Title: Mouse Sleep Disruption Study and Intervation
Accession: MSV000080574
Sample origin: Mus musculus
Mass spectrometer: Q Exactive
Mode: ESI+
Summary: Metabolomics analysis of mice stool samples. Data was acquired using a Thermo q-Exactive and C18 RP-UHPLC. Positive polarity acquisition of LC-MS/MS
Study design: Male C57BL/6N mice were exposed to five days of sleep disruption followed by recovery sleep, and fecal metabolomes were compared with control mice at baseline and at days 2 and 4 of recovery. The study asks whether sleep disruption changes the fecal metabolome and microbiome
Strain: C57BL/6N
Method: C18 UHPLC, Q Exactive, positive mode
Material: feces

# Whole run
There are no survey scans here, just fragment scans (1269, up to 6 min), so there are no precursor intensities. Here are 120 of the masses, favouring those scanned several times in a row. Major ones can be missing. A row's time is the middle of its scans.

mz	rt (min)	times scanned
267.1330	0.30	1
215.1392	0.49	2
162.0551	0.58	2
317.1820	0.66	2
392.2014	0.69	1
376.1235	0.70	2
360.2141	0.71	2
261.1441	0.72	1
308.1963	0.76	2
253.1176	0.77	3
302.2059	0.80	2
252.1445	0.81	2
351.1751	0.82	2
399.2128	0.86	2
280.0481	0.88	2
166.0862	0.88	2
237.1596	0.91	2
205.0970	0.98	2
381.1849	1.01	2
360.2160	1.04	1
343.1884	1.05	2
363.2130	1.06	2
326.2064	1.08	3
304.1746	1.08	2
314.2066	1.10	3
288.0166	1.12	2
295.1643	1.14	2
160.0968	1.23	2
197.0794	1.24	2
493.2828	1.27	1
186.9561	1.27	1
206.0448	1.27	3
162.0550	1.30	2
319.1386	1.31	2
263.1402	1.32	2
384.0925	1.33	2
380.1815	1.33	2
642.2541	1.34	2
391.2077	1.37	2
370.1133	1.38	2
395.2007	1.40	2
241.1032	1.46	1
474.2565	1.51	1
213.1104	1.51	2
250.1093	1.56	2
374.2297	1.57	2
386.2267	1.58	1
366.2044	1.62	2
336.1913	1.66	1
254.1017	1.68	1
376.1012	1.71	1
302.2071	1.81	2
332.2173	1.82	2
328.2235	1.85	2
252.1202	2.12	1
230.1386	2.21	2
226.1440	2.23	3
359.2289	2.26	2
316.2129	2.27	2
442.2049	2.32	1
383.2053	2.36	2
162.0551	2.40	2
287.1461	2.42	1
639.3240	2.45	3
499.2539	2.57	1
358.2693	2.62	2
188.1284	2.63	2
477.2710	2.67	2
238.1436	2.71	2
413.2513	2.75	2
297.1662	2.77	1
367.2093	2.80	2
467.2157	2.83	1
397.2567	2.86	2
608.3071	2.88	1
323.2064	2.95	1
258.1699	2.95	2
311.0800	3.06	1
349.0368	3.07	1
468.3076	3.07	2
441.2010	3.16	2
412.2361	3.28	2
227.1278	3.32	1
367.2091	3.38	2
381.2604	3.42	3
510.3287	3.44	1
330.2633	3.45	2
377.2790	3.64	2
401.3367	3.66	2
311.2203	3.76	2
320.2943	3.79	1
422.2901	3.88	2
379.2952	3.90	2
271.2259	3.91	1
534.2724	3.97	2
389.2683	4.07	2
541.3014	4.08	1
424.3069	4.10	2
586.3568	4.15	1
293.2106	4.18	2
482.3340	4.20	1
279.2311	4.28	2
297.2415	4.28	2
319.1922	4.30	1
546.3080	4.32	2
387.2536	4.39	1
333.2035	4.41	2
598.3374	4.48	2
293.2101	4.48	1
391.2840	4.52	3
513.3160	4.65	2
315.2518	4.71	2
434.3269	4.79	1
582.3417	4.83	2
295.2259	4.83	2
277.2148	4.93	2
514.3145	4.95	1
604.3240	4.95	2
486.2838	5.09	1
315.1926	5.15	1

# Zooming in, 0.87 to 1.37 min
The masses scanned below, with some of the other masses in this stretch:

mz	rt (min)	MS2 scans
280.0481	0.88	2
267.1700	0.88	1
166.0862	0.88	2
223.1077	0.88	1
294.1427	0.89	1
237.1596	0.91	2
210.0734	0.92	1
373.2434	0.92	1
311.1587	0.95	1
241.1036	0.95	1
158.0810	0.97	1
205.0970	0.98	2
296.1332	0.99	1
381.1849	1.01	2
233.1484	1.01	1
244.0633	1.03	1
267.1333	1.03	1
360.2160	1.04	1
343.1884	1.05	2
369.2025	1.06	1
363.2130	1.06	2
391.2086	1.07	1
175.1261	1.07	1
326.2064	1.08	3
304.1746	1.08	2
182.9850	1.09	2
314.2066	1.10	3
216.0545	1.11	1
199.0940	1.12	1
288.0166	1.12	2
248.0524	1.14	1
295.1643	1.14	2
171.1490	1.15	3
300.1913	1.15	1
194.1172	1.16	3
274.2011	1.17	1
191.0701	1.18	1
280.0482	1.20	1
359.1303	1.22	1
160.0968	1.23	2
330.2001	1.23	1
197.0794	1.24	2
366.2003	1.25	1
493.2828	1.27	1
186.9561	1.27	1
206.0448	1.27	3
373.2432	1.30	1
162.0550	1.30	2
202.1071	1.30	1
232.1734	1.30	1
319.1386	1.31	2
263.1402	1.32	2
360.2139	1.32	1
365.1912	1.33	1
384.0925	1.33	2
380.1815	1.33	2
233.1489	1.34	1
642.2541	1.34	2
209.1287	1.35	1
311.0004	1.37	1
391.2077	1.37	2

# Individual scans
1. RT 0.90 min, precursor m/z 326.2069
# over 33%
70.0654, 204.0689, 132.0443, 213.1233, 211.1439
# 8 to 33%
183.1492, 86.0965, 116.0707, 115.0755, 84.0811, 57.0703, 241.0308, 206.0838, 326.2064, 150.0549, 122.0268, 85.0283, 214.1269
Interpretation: Ion C16H28N3O4+, likely [M+H]+ of C16H27N3O4; structure open. Likely class: Polypeptides.
Candidates for C16H27N3O4 [M+H]+, with the chance of each:
  0.45 Ile-Pro-Pro, CCC(C)C(N)C(=O)N1CCCC1C(=O)N1CCCC1C(=O)O
  0.34 Leu-Pro-Pro, CC(C)CC(N)C(=O)N1CCCC1C(=O)N1CCCC1C(=O)O
  0.03 Pro-Ile-Pro, CCC(C)C(NC(=O)C1CCCN1)C(=O)N1CCCC1C(=O)O
  0.18 something else
Peak formulas, by exact mass:
  326.2064 C16H28N3O4+ precursor
  213.1233 C10H17N2O3+
  211.1439 C11H19N2O2+
  183.1492 C10H19N2O+
  150.0549 C8H8NO2+
  132.0443 C8H6NO+
  116.0707 C5H10NO2+
  115.0755 C6H11O2+
  86.0965 C5H12N+
  85.0283 C4H5O2+
  84.0811 C5H10N+
  70.0654 C4H8N+
  57.0703 C4H9+

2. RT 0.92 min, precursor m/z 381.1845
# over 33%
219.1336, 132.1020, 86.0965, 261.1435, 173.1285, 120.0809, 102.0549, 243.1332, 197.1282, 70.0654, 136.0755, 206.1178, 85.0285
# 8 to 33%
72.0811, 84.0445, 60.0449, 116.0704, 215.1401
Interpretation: Ion C15H29N2O9+, likely [M+H]+ of C15H28N2O9; structure open. Likely class: Carboxylic acids and derivatives.
Peak formulas, by exact mass:
  261.1435 C11H21N2O5+
  243.1332 C11H19N2O4+
  219.1336 C9H19N2O4+
  215.1401 C10H19N2O3+
  206.1178 C12H16NO2+
  197.1282 C10H17N2O2+
  173.1285 C8H17N2O2+
  136.0755 C8H10NO+
  132.1020 C6H14NO2+
  120.0809 C8H10N+
  116.0704 C5H10NO2+
  102.0549 C4H8NO2+
  86.0965 C5H12N+
  85.0285 C4H5O2+
  84.0445 C4H6NO+
  72.0811 C4H10N+
  70.0654 C4H8N+
  60.0449 C2H6NO+

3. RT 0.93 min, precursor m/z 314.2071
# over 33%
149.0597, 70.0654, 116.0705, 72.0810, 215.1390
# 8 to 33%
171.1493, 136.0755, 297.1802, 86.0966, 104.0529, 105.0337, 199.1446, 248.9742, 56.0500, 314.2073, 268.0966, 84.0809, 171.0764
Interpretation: Tentatively Val-Val-Pro, CC(C)C(N)C(=O)NC(C(=O)N1CCCC1C(=O)O)C(C)C or a related isomer (C15H27N3O4, [M+H]+).
Peak formulas, by exact mass:
  314.2073 C15H28N3O4+ precursor
  297.1802 C15H25N2O4+
  215.1390 C10H19N2O3+
  199.1446 C10H19N2O2+
  171.1493 C9H19N2O+
  171.0764 C7H11N2O3+
  149.0597 C9H9O2+
  136.0755 C8H10NO+
  116.0705 C5H10NO2+
  105.0337 C7H5O+
  86.0966 C5H12N+
  84.0809 C5H10N+
  72.0810 C4H10N+
  70.0654 C4H8N+
  56.0500 C3H6N+

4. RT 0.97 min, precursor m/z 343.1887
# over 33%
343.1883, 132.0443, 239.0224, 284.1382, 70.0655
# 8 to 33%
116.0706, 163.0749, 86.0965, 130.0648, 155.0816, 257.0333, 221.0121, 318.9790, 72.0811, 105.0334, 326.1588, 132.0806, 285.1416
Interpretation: Ion C17H23N6O2+, likely [M+H]+ of C17H22N6O2; structure open. This scan alone may not settle the call.
Candidates for C17H22N6O2 [M+H]+, with the chance of each:
  0.36 NC(N)=NCCCC1NC(=O)C(Cc2c[nH]c3ccccc23)NC1=O
  0.64 something else
Peak formulas, by exact mass:
  343.1883 C17H23N6O2+ precursor
  326.1588 C17H20N5O2+
  284.1382 C16H18N3O2+
  163.0749 C10H11O2+
  155.0816 C7H11N2O2+
  132.0806 C9H10N+
  132.0443 C8H6NO+
  130.0648 C9H8N+
  116.0706 C5H10NO2+
  105.0334 C7H5O+
  86.0965 C5H12N+
  72.0811 C4H10N+
  70.0655 C4H8N+

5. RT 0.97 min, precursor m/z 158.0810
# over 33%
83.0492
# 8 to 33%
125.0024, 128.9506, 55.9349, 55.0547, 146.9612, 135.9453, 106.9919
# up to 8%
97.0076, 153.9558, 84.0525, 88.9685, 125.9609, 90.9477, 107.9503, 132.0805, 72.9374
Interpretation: Composition C7H12NO3+; not identified further.
Peak formulas, by exact mass:
  83.0492 C5H7O+
  55.0547 C4H7+

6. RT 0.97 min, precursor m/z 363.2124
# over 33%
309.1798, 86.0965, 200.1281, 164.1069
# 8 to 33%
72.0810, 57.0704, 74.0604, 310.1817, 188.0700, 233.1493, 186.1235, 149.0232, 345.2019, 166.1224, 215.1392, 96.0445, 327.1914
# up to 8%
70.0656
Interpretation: Ion formula probably C16H31N2O7+. This scan alone may not settle the call.
Peak formulas, by exact mass:
  345.2019 C16H29N2O6+
  327.1914 C16H27N2O5+
  309.1798 C16H25N2O4+
  233.1493 C10H21N2O4+
  215.1392 C10H19N2O3+
  200.1281 C10H18NO3+
  188.0700 C11H10NO2+
  166.1224 C10H16NO+
  164.1069 C10H14NO+
  149.0232 C8H5O3+
  96.0445 C5H6NO+
  86.0965 C5H12N+
  74.0604 C3H8NO+
  72.0810 C4H10N+
  70.0656 C4H8N+
  57.0704 C4H9+

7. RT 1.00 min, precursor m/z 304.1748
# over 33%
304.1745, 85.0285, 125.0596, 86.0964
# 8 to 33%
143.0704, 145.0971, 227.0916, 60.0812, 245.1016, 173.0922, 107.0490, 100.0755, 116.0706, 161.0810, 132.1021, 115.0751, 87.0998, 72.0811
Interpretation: acylcarnitine; CAR 7:1;O2; C14H25NO6; [M+H]+. Only the carbons, unsaturation and extra oxygens of the chain are known.
Peak formulas, by exact mass:
  304.1745 C14H26NO6+ precursor
  245.1016 C11H17O6+
  227.0916 C11H15O5+
  161.0810 C7H13O4+
  143.0704 C7H11O3+
  132.1021 C6H14NO2+
  125.0596 C7H9O2+
  116.0706 C5H10NO2+
  115.0751 C6H11O2+
  107.0490 C7H7O+
  100.0755 C5H10NO+
  86.0964 C5H12N+
  85.0285 C4H5O2+
  72.0811 C4H10N+
  60.0812 C3H10N+

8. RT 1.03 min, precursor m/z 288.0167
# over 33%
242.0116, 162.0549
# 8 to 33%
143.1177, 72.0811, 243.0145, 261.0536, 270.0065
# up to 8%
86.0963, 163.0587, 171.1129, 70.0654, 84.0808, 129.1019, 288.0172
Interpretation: Ion C10H10NO7S+, likely [M+H]+ of C10H9NO7S; structure open.
Candidates for C10H9NO7S [M+H]+, with the chance of each:
  0.11 O=C(O)CC1C(=O)Nc2ccc(OS(=O)(=O)O)cc21 (in silico)
  0.89 something else
Peak formulas, by exact mass:
  288.0172 C10H10NO7S+ precursor
  270.0065 C10H8NO6S+
  242.0116 C9H8NO5S+
  162.0549 C9H8NO2+

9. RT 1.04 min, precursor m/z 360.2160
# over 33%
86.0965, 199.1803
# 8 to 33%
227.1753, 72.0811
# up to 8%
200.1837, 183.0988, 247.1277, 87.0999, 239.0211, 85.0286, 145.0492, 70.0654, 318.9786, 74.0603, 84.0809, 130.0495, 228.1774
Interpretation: Ion C16H30N3O6+, likely [M+H]+ of C16H29N3O6; structure open.
Candidates for C16H29N3O6 [M+H]+, with the chance of each:
  0.11 Ile-Ile-Asp, CCC(C)C(N)C(=O)NC(C(=O)NC(CC(=O)O)C(=O)O)C(C)CC
  0.09 Ile-Leu-Asp, CCC(C)C(N)C(=O)NC(CC(C)C)C(=O)NC(CC(=O)O)C(=O)O
  0.08 Leu-Ile-Asp, CCC(C)C(NC(=O)C(N)CC(C)C)C(=O)NC(CC(=O)O)C(=O)O
  0.06 Leu-Leu-Asp, CC(C)CC(N)C(=O)NC(CC(C)C)C(=O)NC(CC(=O)O)C(=O)O
  0.66 something else
Peak formulas, by exact mass:
  247.1277 C10H19N2O5+
  227.1753 C12H23N2O2+
  199.1803 C11H23N2O+
  183.0988 C5H15N2O5+
  86.0965 C5H12N+
  85.0286 C4H5O2+
  72.0811 C4H10N+

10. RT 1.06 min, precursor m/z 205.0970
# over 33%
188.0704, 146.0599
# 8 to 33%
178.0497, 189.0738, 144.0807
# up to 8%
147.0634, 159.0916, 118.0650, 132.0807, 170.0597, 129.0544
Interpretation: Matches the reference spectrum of Tryptophan. Formula C11H12N2O2, ion [M+H]+, structure NC(Cc1c[nH]c2ccccc12)C(=O)O. Alternative with the same formula: O=C(O)CNCc1c[nH]c2ccccc12.
Peak formulas, by exact mass:
  188.0704 C11H10NO2+
  170.0597 C11H8NO+
  159.0916 C10H11N2+
  146.0599 C9H8NO+
  144.0807 C10H10N+
  132.0807 C9H10N+
  118.0650 C8H8N+

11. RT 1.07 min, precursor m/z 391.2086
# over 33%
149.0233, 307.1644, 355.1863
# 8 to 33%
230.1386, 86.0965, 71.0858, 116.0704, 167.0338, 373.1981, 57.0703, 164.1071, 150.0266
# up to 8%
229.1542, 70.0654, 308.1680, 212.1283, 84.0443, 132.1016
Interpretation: Ion formula probably C17H31N2O8+. The call may need more than this one scan.
Peak formulas, by exact mass:
  373.1981 C17H29N2O7+
  355.1863 C17H27N2O6+
  307.1644 C16H23N2O4+
  230.1386 C11H20NO4+
  229.1542 C11H21N2O3+
  212.1283 C11H18NO3+
  167.0338 C8H7O4+
  164.1071 C10H14NO+
  149.0233 C8H5O3+
  132.1016 C6H14NO2+
  116.0704 C5H10NO2+
  86.0965 C5H12N+
  84.0443 C4H6NO+
  71.0858 C5H11+
  70.0654 C4H8N+
  57.0703 C4H9+

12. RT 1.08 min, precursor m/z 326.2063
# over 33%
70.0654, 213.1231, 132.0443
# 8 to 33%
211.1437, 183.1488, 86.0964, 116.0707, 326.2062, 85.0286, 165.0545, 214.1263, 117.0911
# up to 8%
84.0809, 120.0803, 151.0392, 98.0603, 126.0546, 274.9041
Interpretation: Tentatively Ile-Pro-Pro, CCC(C)C(N)C(=O)N1CCCC1C(=O)N1CCCC1C(=O)O or a related isomer (C16H27N3O4, [M+H]+).
Peak formulas, by exact mass:
  326.2062 C16H28N3O4+ precursor
  213.1231 C10H17N2O3+
  211.1437 C11H19N2O2+
  183.1488 C10H19N2O+
  165.0545 C9H9O3+
  132.0443 C8H6NO+
  120.0803 C8H10N+
  117.0911 C6H13O2+
  116.0707 C5H10NO2+
  86.0964 C5H12N+
  85.0286 C4H5O2+
  84.0809 C5H10N+
  70.0654 C4H8N+

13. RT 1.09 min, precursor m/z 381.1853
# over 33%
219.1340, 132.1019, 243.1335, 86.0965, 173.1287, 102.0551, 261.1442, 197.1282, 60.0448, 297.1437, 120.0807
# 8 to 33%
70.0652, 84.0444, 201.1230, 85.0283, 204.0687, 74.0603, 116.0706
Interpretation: Ion C15H29N2O9+, likely [M+H]+ of C15H28N2O9; structure open. Likely class: Carboxylic acids and derivatives.
Peak formulas, by exact mass:
  297.1437 C14H21N2O5+
  261.1442 C11H21N2O5+
  243.1335 C11H19N2O4+
  219.1340 C9H19N2O4+
  204.0687 C14H8N2+•
  201.1230 C9H17N2O3+
  197.1282 C10H17N2O2+
  173.1287 C8H17N2O2+
  132.1019 C6H14NO2+
  120.0807 C8H10N+
  116.0706 C5H10NO2+
  102.0551 C4H8NO2+
  86.0965 C5H12N+
  85.0283 C4H5O2+
  84.0444 C4H6NO+
  74.0603 C3H8NO+
  70.0652 C4H8N+
  60.0448 C2H6NO+

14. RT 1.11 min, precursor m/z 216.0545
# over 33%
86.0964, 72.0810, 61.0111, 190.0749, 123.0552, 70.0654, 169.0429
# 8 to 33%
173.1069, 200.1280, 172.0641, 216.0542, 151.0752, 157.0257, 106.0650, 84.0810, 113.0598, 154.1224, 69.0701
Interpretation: Mass differences fit CO2 to 172.0641. Small ions: 106.0650 C7H8N+, 84.0810 C5H10N+, 72.0810 C4H10N+, 70.0654 C4H8N+, 69.0701 C5H9+. Often a marker: 70.0654 (proline immonium); isomers are possible.

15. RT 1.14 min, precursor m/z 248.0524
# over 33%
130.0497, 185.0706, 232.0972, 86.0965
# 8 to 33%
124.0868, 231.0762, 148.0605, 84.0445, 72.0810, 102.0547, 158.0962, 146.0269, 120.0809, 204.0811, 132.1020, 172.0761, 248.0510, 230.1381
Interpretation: Small ions: 130.0497 C5H8NO3+, 120.0809 C8H10N+, 102.0547 C4H8NO2+, 84.0445 C4H6NO+. Often a marker: 120.0809 (phenylalanine immonium), 84.0445 (glutamate or glutamine fragment); isomers are possible.

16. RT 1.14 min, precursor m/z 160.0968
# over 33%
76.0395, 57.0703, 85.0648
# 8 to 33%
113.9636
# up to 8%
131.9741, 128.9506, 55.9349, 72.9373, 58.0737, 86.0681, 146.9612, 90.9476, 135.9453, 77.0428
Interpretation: Ion C7H14NO3+, likely [M+H]+ of C7H13NO3; structure open. Likely class: Carboxylic acids and derivatives. This scan alone may not settle the call.
Candidates for C7H13NO3 [M+H]+, with the chance of each:
  0.28 Gly-C5:0, CCCCC(=O)NCC(=O)O
  0.13 Isovalerylglycine, CC(C)CC(=O)NCC(=O)O
  0.04 2-methylbutyrylglycine, CCC(C)C(=O)NCC(=O)O
  0.55 something else
Peak formulas, by exact mass:
  85.0648 C5H9O+
  76.0395 C2H6NO2+
  57.0703 C4H9+

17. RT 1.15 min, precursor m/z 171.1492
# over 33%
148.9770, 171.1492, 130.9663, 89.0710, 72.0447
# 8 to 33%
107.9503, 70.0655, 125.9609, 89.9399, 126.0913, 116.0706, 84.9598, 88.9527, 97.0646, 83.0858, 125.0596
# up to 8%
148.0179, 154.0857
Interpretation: Ion formula probably C9H19N2O+. Much of the strong signal is not assigned to this ion.

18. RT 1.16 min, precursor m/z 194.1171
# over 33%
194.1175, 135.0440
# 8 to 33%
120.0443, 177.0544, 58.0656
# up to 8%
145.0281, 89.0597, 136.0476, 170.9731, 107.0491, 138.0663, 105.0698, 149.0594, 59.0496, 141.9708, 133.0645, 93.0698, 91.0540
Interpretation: Ion formula probably C11H16NO2+.
Candidates for C11H16NO2 [M]+, with the chance of each:
  0.16 (4-carboxyphenyl)methyl-trimethylazanium, C[N+](C)(C)Cc1ccc(C(=O)O)cc1
  0.84 something else
Peak formulas, by exact mass:
  194.1175 C11H16NO2+ precursor
  149.0594 C9H9O2+
  135.0440 C8H7O2+
  120.0443 C7H6NO+
  107.0491 C7H7O+
  105.0698 C8H9+
  59.0496 C3H7O+
  58.0656 C3H8N+

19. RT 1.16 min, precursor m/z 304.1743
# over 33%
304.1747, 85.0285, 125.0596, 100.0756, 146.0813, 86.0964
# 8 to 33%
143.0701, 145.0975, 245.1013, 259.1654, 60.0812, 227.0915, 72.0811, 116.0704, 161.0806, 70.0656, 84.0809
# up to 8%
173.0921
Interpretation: CAR 7:1;O2, C14H25NO6, [M+H]+; acylcarnitine by its class-specific fragments.
Peak formulas, by exact mass:
  304.1747 C14H26NO6+ precursor
  245.1013 C11H17O6+
  227.0915 C11H15O5+
  161.0806 C7H13O4+
  146.0813 C6H12NO3+
  143.0701 C7H11O3+
  125.0596 C7H9O2+
  116.0704 C5H10NO2+
  100.0756 C5H10NO+
  86.0964 C5H12N+
  85.0285 C4H5O2+
  84.0809 C5H10N+
  72.0811 C4H10N+
  70.0656 C4H8N+
  60.0812 C3H10N+

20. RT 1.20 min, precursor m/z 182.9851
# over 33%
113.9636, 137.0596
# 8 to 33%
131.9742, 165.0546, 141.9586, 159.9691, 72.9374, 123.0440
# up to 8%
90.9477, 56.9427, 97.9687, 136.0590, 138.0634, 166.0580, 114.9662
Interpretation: Likely inorganic or metal-containing ion.

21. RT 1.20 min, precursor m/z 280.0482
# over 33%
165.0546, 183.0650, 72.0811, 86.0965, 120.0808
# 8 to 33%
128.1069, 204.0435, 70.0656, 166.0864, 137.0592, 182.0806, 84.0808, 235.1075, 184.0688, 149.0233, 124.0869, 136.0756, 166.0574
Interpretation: Ion formula probably C9H14NO7S+.
Peak formulas, by exact mass:
  183.0650 C9H11O4+
  182.0806 C9H12NO3+
  149.0233 C8H5O3+
  137.0592 C8H9O2+

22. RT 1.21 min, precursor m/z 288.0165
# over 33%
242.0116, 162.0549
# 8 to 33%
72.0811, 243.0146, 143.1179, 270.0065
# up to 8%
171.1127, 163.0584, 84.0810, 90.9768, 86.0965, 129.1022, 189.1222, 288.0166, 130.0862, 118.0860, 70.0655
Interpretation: Ion C10H10NO7S+, likely [M+H]+ of C10H9NO7S; structure open.
Candidates for C10H9NO7S [M+H]+, with the chance of each:
  0.11 O=C(O)CC1C(=O)Nc2ccc(OS(=O)(=O)O)cc21 (in silico)
  0.89 something else
Peak formulas, by exact mass:
  288.0166 C10H10NO7S+ precursor
  270.0065 C10H8NO6S+
  242.0116 C9H8NO5S+
  162.0549 C9H8NO2+

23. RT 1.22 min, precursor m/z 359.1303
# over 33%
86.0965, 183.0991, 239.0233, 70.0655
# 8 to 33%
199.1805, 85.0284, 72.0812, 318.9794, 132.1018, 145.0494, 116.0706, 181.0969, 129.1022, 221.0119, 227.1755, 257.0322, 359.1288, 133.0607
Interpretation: Mass differences fit C6H8O6 to 183.0991. Small ions: 116.0706 C5H10NO2+, 86.0965 C5H12N+, 85.0284 C4H5O2+, 72.0812 C4H10N+, 70.0655 C4H8N+. Often a marker: 86.0965 (leucine or isoleucine immonium), 70.0655 (proline immonium); isomers are possible.

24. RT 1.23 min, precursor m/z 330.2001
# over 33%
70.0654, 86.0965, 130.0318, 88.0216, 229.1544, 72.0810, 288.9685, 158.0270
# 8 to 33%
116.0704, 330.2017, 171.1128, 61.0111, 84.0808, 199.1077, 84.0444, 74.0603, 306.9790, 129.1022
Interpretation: Ion C15H28N3O5+, likely [M+H]+ of C15H27N3O5; structure open.
Peak formulas, by exact mass:
  330.2017 C15H28N3O5+ precursor
  229.1544 C11H21N2O3+
  199.1077 C9H15N2O3+
  171.1128 C8H15N2O2+
  129.1022 C6H13N2O+
  116.0704 C5H10NO2+
  86.0965 C5H12N+
  84.0808 C5H10N+
  84.0444 C4H6NO+
  74.0603 C3H8NO+
  72.0810 C4H10N+
  70.0654 C4H8N+

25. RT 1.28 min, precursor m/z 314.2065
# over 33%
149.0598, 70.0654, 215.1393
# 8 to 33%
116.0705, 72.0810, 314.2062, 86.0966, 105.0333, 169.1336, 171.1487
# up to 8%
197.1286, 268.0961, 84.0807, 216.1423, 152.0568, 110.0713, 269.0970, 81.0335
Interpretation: Ion C15H28N3O4+, likely [M+H]+ of C15H27N3O4; structure open.
Candidates for C15H27N3O4 [M+H]+, with the chance of each:
  0.19 Val-Val-Pro, CC(C)C(N)C(=O)NC(C(=O)N1CCCC1C(=O)O)C(C)C
  0.14 Val-Pro-Val, CC(C)C(N)C(=O)N1CCCC1C(=O)NC(C(=O)O)C(C)C
  0.05 Pro-Val-Val, CC(C)C(NC(=O)C(NC(=O)C1CCCN1)C(C)C)C(=O)O
  0.62 something else
Peak formulas, by exact mass:
  314.2062 C15H28N3O4+ precursor
  215.1393 C10H19N2O3+
  197.1286 C10H17N2O2+
  171.1487 C9H19N2O+
  169.1336 C9H17N2O+
  149.0598 C9H9O2+
  116.0705 C5H10NO2+
  105.0333 C7H5O+
  86.0966 C5H12N+
  84.0807 C5H10N+
  72.0810 C4H10N+
  70.0654 C4H8N+

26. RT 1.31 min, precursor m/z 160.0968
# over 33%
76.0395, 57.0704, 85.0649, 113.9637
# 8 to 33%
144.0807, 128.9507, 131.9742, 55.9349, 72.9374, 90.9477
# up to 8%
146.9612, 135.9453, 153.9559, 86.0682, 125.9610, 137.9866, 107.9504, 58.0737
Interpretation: Ion C7H14NO3+, likely [M+H]+ of C7H13NO3; structure open. Likely class: Carboxylic acids and derivatives.
Candidates for C7H13NO3 [M+H]+, with the chance of each:
  0.29 Gly-C5:0, CCCCC(=O)NCC(=O)O
  0.15 Isovalerylglycine, CC(C)CC(=O)NCC(=O)O
  0.05 2-methylbutyrylglycine, CCC(C)C(=O)NCC(=O)O
  0.51 something else
Peak formulas, by exact mass:
  85.0649 C5H9O+
  76.0395 C2H6NO2+
  57.0704 C4H9+

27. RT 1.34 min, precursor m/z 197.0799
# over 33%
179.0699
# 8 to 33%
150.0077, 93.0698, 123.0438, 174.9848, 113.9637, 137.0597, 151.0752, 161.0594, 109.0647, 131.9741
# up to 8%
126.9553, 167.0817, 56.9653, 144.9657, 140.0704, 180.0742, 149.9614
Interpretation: Composition C10H13O4+; not identified further.
Peak formulas, by exact mass:
  179.0699 C10H11O3+
  161.0594 C10H9O2+
  151.0752 C9H11O2+
  137.0597 C8H9O2+
  123.0438 C7H7O2+
  109.0647 C7H9O+
  93.0698 C7H9+

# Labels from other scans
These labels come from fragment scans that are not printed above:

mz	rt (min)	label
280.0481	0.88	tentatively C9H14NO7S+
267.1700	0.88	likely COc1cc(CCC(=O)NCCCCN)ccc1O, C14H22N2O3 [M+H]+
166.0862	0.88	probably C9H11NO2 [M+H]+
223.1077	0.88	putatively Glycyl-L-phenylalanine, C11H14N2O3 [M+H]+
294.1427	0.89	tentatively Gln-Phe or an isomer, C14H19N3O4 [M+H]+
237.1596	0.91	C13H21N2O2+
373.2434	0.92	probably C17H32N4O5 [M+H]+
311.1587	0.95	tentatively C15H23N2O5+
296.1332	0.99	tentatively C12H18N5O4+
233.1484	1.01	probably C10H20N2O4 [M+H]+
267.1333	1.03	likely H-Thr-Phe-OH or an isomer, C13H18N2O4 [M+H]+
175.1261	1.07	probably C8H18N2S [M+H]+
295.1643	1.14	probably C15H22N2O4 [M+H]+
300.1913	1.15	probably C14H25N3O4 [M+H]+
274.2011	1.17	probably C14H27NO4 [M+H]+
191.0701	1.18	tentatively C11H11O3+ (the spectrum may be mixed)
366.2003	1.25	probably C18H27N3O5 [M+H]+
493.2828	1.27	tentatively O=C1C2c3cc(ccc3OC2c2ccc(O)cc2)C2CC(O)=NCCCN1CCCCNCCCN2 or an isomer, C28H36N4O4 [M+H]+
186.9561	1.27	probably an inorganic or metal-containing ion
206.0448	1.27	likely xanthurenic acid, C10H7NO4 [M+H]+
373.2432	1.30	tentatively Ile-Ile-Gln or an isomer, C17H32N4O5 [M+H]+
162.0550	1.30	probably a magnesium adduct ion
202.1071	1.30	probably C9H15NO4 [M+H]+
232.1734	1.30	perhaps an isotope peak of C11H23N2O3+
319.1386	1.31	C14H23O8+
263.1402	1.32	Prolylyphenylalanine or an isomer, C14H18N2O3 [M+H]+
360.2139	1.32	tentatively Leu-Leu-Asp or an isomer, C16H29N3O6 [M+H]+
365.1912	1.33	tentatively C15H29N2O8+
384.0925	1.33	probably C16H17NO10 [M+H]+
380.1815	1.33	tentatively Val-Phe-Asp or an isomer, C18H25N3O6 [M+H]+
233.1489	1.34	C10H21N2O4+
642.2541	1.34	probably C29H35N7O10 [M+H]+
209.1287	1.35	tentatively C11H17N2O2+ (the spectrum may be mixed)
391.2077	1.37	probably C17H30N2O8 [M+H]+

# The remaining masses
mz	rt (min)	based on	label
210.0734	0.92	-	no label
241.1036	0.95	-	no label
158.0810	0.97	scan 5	C7H12NO3+
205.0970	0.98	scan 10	putatively Tryptophan or an isomer, C11H12N2O2 [M+H]+
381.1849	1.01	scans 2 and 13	probably C15H28N2O9 [M+H]+
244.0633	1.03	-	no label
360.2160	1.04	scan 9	probably C16H29N3O6 [M+H]+
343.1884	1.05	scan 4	probably C17H22N6O2 [M+H]+
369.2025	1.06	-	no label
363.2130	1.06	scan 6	tentatively C16H31N2O7+
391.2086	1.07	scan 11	tentatively C17H31N2O8+
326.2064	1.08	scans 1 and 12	tentatively Ile-Pro-Pro or an isomer, C16H27N3O4 [M+H]+
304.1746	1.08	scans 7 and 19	CAR 7:1;O2, C14H25NO6 [M+H]+
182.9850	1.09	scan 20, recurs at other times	probably an inorganic or metal-containing ion (perhaps background, or a peak's tail)
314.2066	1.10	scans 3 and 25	tentatively Val-Val-Pro or an isomer, C15H27N3O4 [M+H]+
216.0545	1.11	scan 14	no label
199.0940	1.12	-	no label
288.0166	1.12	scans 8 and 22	probably C10H9NO7S [M+H]+
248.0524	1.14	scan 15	no label
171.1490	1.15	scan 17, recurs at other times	tentatively C9H19N2O+ (the spectrum may be mixed) (perhaps background, or a peak's tail)
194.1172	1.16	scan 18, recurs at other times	tentatively C11H16NO2+ (perhaps background, or a peak's tail)
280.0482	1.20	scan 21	tentatively C9H14NO7S+
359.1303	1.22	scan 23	no label
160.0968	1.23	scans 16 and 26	probably C7H13NO3 [M+H]+
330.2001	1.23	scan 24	probably C15H27N3O5 [M+H]+
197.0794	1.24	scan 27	C10H13O4+
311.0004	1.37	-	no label